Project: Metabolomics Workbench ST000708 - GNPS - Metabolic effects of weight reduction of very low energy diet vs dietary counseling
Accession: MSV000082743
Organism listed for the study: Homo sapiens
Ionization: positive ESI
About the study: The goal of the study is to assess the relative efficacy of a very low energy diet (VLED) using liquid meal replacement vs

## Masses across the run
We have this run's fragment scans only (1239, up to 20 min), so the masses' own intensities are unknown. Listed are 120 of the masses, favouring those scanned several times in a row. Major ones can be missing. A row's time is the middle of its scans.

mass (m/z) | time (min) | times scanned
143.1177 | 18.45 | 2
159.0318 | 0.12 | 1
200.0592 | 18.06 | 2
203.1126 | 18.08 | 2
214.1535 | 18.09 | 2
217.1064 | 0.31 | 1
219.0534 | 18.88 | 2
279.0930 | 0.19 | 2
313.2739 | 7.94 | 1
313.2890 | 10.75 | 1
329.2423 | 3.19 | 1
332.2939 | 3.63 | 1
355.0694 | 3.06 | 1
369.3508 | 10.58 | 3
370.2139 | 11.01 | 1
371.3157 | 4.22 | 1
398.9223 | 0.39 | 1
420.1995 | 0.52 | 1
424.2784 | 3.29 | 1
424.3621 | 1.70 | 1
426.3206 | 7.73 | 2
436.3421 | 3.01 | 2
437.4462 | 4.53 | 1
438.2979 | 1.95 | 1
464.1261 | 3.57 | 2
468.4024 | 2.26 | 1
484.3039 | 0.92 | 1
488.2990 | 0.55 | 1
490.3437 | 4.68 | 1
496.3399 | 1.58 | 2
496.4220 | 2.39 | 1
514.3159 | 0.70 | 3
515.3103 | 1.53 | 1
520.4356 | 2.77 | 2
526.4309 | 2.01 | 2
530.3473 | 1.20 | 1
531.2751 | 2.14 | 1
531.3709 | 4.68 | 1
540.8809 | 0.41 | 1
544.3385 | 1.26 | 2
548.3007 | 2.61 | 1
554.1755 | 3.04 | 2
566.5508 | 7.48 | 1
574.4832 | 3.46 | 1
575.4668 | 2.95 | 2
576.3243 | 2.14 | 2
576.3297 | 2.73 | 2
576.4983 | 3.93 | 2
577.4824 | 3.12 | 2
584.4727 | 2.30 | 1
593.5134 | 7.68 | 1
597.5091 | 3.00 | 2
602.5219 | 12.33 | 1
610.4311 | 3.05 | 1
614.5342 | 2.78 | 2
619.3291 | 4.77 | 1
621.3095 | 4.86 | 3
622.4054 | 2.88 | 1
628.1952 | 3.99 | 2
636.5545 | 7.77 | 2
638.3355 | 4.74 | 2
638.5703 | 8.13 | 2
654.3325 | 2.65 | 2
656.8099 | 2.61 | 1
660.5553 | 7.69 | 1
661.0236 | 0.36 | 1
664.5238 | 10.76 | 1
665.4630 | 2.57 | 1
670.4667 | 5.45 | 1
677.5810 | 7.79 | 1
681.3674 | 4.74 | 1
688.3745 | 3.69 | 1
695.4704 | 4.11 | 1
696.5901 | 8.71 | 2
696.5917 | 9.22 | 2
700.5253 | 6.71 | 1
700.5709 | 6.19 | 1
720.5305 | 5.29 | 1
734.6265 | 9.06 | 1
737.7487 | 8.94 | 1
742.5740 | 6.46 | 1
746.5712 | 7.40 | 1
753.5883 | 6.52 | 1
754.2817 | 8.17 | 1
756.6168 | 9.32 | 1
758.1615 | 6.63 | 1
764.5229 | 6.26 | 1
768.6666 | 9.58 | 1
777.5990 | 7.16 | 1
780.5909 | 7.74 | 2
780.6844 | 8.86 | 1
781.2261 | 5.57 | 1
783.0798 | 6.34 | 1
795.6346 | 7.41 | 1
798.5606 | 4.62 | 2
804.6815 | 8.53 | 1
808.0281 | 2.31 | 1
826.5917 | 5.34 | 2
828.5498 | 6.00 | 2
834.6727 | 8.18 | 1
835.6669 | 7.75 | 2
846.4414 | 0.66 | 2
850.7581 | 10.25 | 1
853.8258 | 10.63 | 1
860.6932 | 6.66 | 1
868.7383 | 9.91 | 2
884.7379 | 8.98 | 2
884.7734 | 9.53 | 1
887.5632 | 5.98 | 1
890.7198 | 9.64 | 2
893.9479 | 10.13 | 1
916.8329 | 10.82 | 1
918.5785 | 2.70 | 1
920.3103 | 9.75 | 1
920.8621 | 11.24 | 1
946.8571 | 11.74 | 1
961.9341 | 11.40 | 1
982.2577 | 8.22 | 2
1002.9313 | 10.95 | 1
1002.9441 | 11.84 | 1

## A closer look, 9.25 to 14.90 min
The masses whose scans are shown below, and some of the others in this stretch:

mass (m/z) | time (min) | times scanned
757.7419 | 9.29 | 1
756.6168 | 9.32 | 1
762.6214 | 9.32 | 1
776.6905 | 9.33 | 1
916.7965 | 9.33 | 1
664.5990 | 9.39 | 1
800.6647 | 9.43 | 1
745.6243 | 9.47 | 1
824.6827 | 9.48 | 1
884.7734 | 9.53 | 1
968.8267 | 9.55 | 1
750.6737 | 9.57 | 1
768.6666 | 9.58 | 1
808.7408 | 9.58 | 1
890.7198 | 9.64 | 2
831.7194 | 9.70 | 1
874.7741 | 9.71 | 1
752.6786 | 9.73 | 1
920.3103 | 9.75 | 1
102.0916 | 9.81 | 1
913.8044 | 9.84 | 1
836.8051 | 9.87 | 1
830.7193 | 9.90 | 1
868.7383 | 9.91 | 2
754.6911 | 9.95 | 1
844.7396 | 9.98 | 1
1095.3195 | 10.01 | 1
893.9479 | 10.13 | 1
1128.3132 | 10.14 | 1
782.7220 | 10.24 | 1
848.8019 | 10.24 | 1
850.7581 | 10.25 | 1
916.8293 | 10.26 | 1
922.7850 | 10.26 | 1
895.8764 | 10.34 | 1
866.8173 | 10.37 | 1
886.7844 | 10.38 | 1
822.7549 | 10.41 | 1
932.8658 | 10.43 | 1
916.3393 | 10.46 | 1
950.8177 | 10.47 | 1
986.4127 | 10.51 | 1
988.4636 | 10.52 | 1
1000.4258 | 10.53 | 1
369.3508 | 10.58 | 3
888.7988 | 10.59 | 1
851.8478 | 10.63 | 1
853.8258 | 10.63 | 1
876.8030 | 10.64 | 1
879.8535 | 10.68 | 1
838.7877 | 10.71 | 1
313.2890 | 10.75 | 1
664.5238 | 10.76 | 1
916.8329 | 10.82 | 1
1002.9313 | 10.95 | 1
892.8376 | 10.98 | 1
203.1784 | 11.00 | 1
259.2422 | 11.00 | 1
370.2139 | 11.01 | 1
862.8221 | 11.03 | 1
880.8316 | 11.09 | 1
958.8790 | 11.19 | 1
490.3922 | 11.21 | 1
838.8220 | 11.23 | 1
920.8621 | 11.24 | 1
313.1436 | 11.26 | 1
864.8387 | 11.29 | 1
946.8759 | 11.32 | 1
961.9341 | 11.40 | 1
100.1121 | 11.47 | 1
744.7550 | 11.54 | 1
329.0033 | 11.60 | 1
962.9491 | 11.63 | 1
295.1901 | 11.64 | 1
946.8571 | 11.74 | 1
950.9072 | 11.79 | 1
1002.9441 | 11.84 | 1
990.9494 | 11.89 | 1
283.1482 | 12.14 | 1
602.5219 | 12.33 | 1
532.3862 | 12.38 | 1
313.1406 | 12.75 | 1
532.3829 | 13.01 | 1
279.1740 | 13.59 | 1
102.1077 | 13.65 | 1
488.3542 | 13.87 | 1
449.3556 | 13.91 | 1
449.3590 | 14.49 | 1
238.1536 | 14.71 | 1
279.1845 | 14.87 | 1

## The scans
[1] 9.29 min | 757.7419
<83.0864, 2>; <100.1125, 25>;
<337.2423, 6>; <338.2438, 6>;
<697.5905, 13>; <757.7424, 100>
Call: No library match. No formula scored well. Low-mass fragments fit 100.1125 C6H14N+, 83.0864 C6H11+.

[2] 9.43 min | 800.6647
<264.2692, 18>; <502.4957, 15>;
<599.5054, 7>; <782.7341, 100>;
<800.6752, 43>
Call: Best ion formula, uncertain: C50H88NO6+. What was isolated is the M+2 isotope of that ion.

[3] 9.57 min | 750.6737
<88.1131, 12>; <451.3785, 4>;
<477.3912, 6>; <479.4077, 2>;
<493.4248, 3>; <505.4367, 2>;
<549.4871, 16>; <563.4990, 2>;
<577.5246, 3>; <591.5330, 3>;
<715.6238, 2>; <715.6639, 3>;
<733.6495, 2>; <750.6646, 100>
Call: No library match. Formula candidates: C43H93NO6P+ 0.62. If C43H93NO6P+: fragment formulas: 733.6495 C43H90O6P+, 505.4367 C29H62O4P+, 88.1131 C5H14N+. Losses from the precursor: NH3 to 733.6495.

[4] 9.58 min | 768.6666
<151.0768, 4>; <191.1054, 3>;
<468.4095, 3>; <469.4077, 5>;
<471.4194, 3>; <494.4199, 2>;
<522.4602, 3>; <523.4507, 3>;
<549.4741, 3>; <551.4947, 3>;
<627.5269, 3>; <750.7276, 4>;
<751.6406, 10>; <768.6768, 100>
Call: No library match. No formula scored well. Losses from the precursor: NH3 to 751.6406.

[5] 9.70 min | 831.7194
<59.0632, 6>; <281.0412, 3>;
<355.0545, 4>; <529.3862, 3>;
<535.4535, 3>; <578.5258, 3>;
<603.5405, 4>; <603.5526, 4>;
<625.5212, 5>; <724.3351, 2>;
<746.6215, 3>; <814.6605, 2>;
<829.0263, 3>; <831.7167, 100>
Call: Composition C51H95N2O6+; not identified further. This ion alone may not settle the call.

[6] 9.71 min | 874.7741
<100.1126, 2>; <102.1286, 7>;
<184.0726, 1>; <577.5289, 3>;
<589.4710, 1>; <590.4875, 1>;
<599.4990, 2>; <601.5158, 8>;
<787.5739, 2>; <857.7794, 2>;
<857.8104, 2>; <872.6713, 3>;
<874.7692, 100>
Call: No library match. No formula scored well. Low-mass fragments fit 102.1286 C6H16N+, 100.1126 C6H14N+.

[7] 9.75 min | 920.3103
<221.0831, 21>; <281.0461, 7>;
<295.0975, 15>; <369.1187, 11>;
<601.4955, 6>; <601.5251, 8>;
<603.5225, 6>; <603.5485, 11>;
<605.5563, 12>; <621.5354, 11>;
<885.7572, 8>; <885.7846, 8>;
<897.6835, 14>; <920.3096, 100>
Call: Reads as siloxane background ion. This scan alone may not settle the call. (p = 0.93)

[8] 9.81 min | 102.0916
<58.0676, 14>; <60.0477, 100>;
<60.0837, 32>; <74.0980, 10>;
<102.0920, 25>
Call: Best ion formula, uncertain: C5H12NO+. Some main peaks are unassigned, so the spectrum may be mixed.

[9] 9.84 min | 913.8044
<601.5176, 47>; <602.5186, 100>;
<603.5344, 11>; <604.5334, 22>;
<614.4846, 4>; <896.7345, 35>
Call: Best ion formula, uncertain: C58H106NO6+. What was isolated is the M+1 isotope of that ion.

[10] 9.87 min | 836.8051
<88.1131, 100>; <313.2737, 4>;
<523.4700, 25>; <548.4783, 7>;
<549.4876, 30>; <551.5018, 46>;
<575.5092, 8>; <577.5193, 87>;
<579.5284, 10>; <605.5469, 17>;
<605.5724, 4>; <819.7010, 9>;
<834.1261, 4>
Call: Best ion formula, uncertain: C53H106NO5+. (p = 0.87).
Peak assignments:
  313.2737 = C19H37O3+
  523.4700 = C33H63O4+
  551.5018 = C35H67O4+

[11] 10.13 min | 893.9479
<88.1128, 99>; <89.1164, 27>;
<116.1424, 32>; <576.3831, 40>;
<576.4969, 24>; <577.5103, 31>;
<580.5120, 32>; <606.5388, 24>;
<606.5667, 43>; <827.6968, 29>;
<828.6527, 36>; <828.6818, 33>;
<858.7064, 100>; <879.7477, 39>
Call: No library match. No formula scored well. Low-mass fragments fit 116.1424 C7H18N+, 88.1128 C5H14N+.

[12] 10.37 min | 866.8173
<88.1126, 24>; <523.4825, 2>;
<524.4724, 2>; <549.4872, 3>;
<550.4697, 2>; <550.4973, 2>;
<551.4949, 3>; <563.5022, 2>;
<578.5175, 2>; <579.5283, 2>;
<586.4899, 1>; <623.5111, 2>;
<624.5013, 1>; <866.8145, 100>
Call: Best ion formula, uncertain: C54H108NO6+. (p = 0.72)

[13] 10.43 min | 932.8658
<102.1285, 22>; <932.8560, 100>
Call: Best ion formula, uncertain: C59H114NO6+. This scan alone may not settle the call. (p = 0.78)

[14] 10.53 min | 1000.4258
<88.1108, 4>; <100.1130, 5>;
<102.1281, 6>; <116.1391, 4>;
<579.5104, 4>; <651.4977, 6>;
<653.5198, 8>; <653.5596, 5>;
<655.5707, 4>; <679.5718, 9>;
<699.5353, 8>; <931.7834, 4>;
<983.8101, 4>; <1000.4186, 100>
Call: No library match. No formula scored well. Low-mass fragments fit 102.1281 C6H16N+, 100.1130 C6H14N+, 88.1108 C5H14N+.

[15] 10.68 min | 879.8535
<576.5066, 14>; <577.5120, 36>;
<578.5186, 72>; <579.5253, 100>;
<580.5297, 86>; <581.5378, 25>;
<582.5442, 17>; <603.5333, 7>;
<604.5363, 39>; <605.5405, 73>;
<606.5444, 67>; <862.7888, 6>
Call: Best ion formula, uncertain: C56H112NO5+. What was isolated is the M+1 isotope of that ion.

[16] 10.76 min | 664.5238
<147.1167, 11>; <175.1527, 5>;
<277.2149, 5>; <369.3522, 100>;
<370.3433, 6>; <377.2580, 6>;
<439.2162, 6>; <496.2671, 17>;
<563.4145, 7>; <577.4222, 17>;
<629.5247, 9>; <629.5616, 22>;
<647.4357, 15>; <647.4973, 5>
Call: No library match. Formula candidates: C38H70N3O6+ 0.27. Low-mass fragments fit 147.1167 C11H15+.

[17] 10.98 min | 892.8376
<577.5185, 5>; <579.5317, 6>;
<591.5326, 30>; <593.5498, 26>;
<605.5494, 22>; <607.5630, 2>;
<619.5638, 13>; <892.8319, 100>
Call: Likely formula C56H106O6 ([M+NH4]+, ion C56H110NO6+). (p = 1.00).
Peak assignments:
  577.5185 = C37H69O4+
  579.5317 = C37H71O4+
  591.5326 = C38H71O4+
  593.5498 = C38H73O4+
  605.5494 = C39H73O4+
  607.5630 = C39H75O4+
  619.5638 = C40H75O4+
  892.8319 = C56H110NO6+ (precursor)

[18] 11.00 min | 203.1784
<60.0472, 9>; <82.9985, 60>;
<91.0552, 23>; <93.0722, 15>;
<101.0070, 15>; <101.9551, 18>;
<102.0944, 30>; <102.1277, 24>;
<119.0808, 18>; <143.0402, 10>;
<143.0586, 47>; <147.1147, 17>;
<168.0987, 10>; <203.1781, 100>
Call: Best ion formula, uncertain: C15H23+. This spectrum alone may not be enough to confirm it. Some main peaks are unassigned, so the spectrum may be mixed.

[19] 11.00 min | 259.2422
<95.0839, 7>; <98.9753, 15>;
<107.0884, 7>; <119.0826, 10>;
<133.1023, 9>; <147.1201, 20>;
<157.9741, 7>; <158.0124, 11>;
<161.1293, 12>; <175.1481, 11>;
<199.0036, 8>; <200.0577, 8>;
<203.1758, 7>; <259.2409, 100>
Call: Best ion formula, uncertain: C19H31+.

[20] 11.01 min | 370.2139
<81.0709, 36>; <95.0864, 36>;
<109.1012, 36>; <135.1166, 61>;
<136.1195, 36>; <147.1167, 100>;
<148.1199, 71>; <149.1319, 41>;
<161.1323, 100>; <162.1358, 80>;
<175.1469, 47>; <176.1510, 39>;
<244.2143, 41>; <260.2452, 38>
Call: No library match. No formula scored well. Low-mass fragments fit 161.1323 C12H17+, 149.1319 C11H17+, 147.1167 C11H15+, 135.1166 C10H15+, 109.1012 C8H13+, 95.0864 C7H11+.

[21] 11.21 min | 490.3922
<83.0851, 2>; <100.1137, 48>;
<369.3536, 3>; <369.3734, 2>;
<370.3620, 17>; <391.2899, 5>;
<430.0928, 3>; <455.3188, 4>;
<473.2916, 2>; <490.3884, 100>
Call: Best ion formula, uncertain: C30H52NO4+. This scan alone may not settle the call.

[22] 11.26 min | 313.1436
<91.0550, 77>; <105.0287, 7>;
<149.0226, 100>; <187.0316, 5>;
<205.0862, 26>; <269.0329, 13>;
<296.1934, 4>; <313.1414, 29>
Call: Likely Benzyl butyl phthalate, CCCCOC(=O)c1ccccc1C(=O)OCc1ccccc1 or a close isomer (C19H20O4, [M+H]+). (p = 0.80). Class: Benzene and substituted derivatives.
Structure candidates for C19H20O4 [M+H]+, most likely first:
  Benzyl butyl phthalate, CCCCOC(=O)c1ccccc1C(=O)OCc1ccccc1 0.44
  not listed 0.56
Peak assignments:
  91.0550 = C7H7+
  149.0226 = C8H5O3+
  205.0862 = C12H13O3+
  313.1414 = C19H21O4+ (precursor)

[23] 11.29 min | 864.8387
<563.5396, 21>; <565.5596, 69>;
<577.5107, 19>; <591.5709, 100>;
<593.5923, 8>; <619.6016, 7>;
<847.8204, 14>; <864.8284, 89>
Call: Best ion formula, uncertain: C55H110NO5+. This ion alone may not settle the call. (p = 0.59).
Peak assignments:
  563.5396 = C37H71O3+
  591.5709 = C39H75O3+
  619.6016 = C41H79O3+
  864.8284 = C55H110NO5+ (precursor)

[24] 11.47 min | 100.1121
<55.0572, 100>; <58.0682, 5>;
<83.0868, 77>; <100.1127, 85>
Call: Composition C6H14N+; not identified further. Possibly formed in the source.

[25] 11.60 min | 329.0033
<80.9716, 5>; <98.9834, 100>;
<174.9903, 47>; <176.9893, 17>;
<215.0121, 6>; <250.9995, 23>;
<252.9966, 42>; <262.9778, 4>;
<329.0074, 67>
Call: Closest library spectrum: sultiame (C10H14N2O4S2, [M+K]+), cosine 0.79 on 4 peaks; too weak to name it. No formula scored well.

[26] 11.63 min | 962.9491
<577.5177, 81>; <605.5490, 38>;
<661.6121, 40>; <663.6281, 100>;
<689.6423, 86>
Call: Best ion formula, uncertain: C62H124NO5+.

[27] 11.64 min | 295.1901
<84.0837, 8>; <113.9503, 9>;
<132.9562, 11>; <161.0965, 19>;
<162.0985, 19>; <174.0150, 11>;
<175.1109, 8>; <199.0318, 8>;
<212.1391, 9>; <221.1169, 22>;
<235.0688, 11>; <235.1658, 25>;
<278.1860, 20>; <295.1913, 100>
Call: Likely formula C17H26O4 ([M+H]+, ion C17H27O4+).

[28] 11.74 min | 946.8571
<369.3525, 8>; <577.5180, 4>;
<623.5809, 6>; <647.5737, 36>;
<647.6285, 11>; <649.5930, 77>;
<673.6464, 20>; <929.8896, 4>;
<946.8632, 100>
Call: Best ion formula, uncertain: C63H112NO4+. (p = 0.64).
Structure candidates for C63H108O4 [M+NH4]+, most likely first:
  CCCCCC=CCC=CCCCCCCCC(=O)OC(CC=CCCCCCCCC(=O)OC1CCC2(C)C(=CCC3C2CCC2(C)C(C(C)CCCC(C)C)CCC32)C1)CCCCCC (in silico) 0.20
  not listed 0.80
Peak assignments:
  369.3525 = C27H45+
  577.5180 = C37H69O4+
  647.5737 = C45H75O2+
  647.6285 = C43H83O3+
  649.5930 = C45H77O2+
  673.6464 = C45H85O3+
  946.8632 = C63H112NO4+ (precursor)

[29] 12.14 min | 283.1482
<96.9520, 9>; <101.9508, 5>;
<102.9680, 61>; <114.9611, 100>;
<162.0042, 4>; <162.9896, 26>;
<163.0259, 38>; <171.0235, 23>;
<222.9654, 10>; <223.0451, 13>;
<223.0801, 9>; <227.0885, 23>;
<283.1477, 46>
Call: Best ion formula, uncertain: C12H28O3PS+.

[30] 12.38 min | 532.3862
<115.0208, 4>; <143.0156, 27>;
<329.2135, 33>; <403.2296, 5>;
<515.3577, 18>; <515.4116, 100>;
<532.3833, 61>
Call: Best ion formula, uncertain: C28H54NO8+. Some main peaks are unassigned, so the spectrum may be mixed.

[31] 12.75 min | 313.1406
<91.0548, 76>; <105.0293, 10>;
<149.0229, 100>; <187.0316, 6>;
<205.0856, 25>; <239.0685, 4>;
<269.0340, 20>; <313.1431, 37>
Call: Likely Benzyl butyl phthalate, CCCCOC(=O)c1ccccc1C(=O)OCc1ccccc1 or a close isomer (C19H20O4, [M+H]+). (p = 0.80).
Structure candidates for C19H20O4 [M+H]+, most likely first:
  Benzyl butyl phthalate, CCCCOC(=O)c1ccccc1C(=O)OCc1ccccc1 0.44
  not listed 0.56
Peak assignments:
  91.0548 = C7H7+
  149.0229 = C8H5O3+
  205.0856 = C12H13O3+
  239.0685 = C15H11O3+ (loss of C4H10O)
  313.1431 = C19H21O4+ (precursor)

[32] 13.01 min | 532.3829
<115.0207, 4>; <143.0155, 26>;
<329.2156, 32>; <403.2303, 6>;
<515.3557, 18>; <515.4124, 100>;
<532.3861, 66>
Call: Best ion formula, uncertain: C28H54NO8+. This scan alone may not settle the call.

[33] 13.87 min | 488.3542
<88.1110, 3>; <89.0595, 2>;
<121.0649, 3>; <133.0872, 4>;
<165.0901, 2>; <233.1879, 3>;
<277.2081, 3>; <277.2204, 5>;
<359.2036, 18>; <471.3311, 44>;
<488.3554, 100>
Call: Tentatively CC(C)(C)CC(C)(C)c1ccc(OCCOCCOCCOCCOCCOCCO)cc1 or a related isomer (C26H46O7, [M+NH4]+). (p = 0.53).
Structure candidates for C26H46O7 [M+NH4]+, most likely first:
  CC(C)(C)CC(C)(C)c1ccc(OCCOCCOCCOCCOCCOCCO)cc1 0.45
  not listed 0.55
Peak assignments:
  121.0649 = C8H9O+
  165.0901 = C10H13O2+
  359.2036 = C18H31O7+
  471.3311 = C26H47O7+ (loss of NH3)
  488.3554 = C26H50NO7+ (precursor)

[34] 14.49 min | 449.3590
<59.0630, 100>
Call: Best ion formula, uncertain: C26H50NaO4+. This ion alone may not settle the call.

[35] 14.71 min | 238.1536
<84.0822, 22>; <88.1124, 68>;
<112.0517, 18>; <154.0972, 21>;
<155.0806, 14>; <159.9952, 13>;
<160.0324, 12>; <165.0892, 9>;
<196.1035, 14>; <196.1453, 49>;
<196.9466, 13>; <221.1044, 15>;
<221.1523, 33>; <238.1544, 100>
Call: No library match. No formula scored well. Low-mass fragments fit 88.1124 C5H14N+.

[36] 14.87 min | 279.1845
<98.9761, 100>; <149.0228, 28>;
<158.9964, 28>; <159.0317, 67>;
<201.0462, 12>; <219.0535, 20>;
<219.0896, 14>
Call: Probably not a sample metabolite as such: calcium adduct ion, CaC12H31O4+. (p = 0.51)

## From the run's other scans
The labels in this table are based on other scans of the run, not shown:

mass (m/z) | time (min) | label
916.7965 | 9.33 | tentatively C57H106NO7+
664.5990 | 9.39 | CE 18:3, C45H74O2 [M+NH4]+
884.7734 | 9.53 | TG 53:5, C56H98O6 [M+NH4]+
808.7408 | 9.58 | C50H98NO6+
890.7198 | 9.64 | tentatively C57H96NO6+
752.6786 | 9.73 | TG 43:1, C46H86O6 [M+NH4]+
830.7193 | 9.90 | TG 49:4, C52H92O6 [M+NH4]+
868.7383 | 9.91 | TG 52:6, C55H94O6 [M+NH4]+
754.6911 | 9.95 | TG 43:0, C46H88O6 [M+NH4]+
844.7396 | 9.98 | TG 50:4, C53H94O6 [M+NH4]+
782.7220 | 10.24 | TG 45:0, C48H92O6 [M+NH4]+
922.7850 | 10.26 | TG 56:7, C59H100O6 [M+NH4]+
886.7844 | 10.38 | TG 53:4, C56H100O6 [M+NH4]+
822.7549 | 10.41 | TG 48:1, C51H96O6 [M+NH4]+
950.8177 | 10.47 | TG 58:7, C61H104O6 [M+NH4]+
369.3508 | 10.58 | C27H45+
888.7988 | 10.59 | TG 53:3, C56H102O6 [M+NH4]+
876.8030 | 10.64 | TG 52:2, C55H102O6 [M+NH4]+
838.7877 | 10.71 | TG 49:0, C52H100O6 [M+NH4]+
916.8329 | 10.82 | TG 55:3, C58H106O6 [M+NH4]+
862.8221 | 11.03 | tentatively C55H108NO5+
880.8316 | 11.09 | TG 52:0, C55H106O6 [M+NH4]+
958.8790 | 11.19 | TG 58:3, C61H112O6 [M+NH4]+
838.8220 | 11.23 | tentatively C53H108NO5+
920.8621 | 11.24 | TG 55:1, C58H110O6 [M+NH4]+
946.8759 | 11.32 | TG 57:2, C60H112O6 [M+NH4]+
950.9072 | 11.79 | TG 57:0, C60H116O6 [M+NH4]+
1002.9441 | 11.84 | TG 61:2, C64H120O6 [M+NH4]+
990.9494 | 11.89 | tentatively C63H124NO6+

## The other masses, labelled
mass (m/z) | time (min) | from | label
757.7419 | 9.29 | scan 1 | no label
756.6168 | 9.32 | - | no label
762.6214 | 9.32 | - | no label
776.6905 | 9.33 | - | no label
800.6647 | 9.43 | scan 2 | perhaps an isotope peak of C50H88NO6+
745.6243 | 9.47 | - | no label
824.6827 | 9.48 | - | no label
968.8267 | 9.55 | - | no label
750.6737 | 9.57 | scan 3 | no label
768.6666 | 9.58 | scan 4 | no label
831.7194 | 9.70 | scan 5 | probably C51H95N2O6+
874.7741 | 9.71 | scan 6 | no label
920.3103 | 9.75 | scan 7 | probably a siloxane background ion
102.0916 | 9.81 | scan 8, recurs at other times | tentatively C5H12NO+ (the spectrum may be mixed) (perhaps background, or a peak's tail)
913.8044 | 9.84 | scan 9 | perhaps an isotope peak of C58H106NO6+
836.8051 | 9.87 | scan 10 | tentatively C53H106NO5+
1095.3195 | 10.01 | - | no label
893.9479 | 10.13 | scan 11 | no label
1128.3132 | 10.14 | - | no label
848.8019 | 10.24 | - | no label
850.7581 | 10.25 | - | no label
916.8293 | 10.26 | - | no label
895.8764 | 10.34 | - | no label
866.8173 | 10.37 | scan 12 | tentatively C54H108NO6+
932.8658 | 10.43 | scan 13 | tentatively C59H114NO6+
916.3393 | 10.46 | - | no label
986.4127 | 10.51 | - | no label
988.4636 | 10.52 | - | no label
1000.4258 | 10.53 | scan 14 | no label
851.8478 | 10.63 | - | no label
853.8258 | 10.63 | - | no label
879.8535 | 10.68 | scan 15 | perhaps an isotope peak of C56H112NO5+
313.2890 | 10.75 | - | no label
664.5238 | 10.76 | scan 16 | no label
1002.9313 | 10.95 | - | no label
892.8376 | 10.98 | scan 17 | probably C56H106O6 [M+NH4]+
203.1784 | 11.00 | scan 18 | tentatively C15H23+ (the spectrum may be mixed)
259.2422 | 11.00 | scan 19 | tentatively C19H31+
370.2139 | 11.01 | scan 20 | no label
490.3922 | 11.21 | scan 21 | tentatively C30H52NO4+
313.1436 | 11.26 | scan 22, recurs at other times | likely Benzyl butyl phthalate or an isomer, C19H20O4 [M+H]+, usually a lab contaminant (perhaps background, or a peak's tail)
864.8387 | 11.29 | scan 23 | tentatively C55H110NO5+
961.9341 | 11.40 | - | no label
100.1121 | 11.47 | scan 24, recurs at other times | probably C6H14N+ (perhaps background, or a peak's tail)
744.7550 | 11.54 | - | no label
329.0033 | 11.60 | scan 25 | no label
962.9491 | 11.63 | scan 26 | tentatively C62H124NO5+
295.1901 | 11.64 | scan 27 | probably C17H26O4 [M+H]+
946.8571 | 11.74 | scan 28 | tentatively C63H112NO4+
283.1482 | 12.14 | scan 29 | tentatively C12H28O3PS+
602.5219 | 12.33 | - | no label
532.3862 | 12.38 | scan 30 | tentatively C28H54NO8+ (the spectrum may be mixed)
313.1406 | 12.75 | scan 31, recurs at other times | likely Benzyl butyl phthalate or an isomer, C19H20O4 [M+H]+, usually a lab contaminant (perhaps background, or a peak's tail)
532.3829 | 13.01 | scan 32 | tentatively C28H54NO8+
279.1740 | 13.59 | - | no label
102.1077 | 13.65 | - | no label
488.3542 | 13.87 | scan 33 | tentatively CC(C)(C)CC(C)(C)c1ccc(OCCOCCOCCOCCOCCOCCO)cc1 or an isomer, C26H46O7 [M+NH4]+, usually a lab contaminant
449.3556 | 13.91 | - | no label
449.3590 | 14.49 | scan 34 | tentatively C26H50NaO4+
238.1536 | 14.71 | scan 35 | no label
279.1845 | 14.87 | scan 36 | probably a calcium adduct ion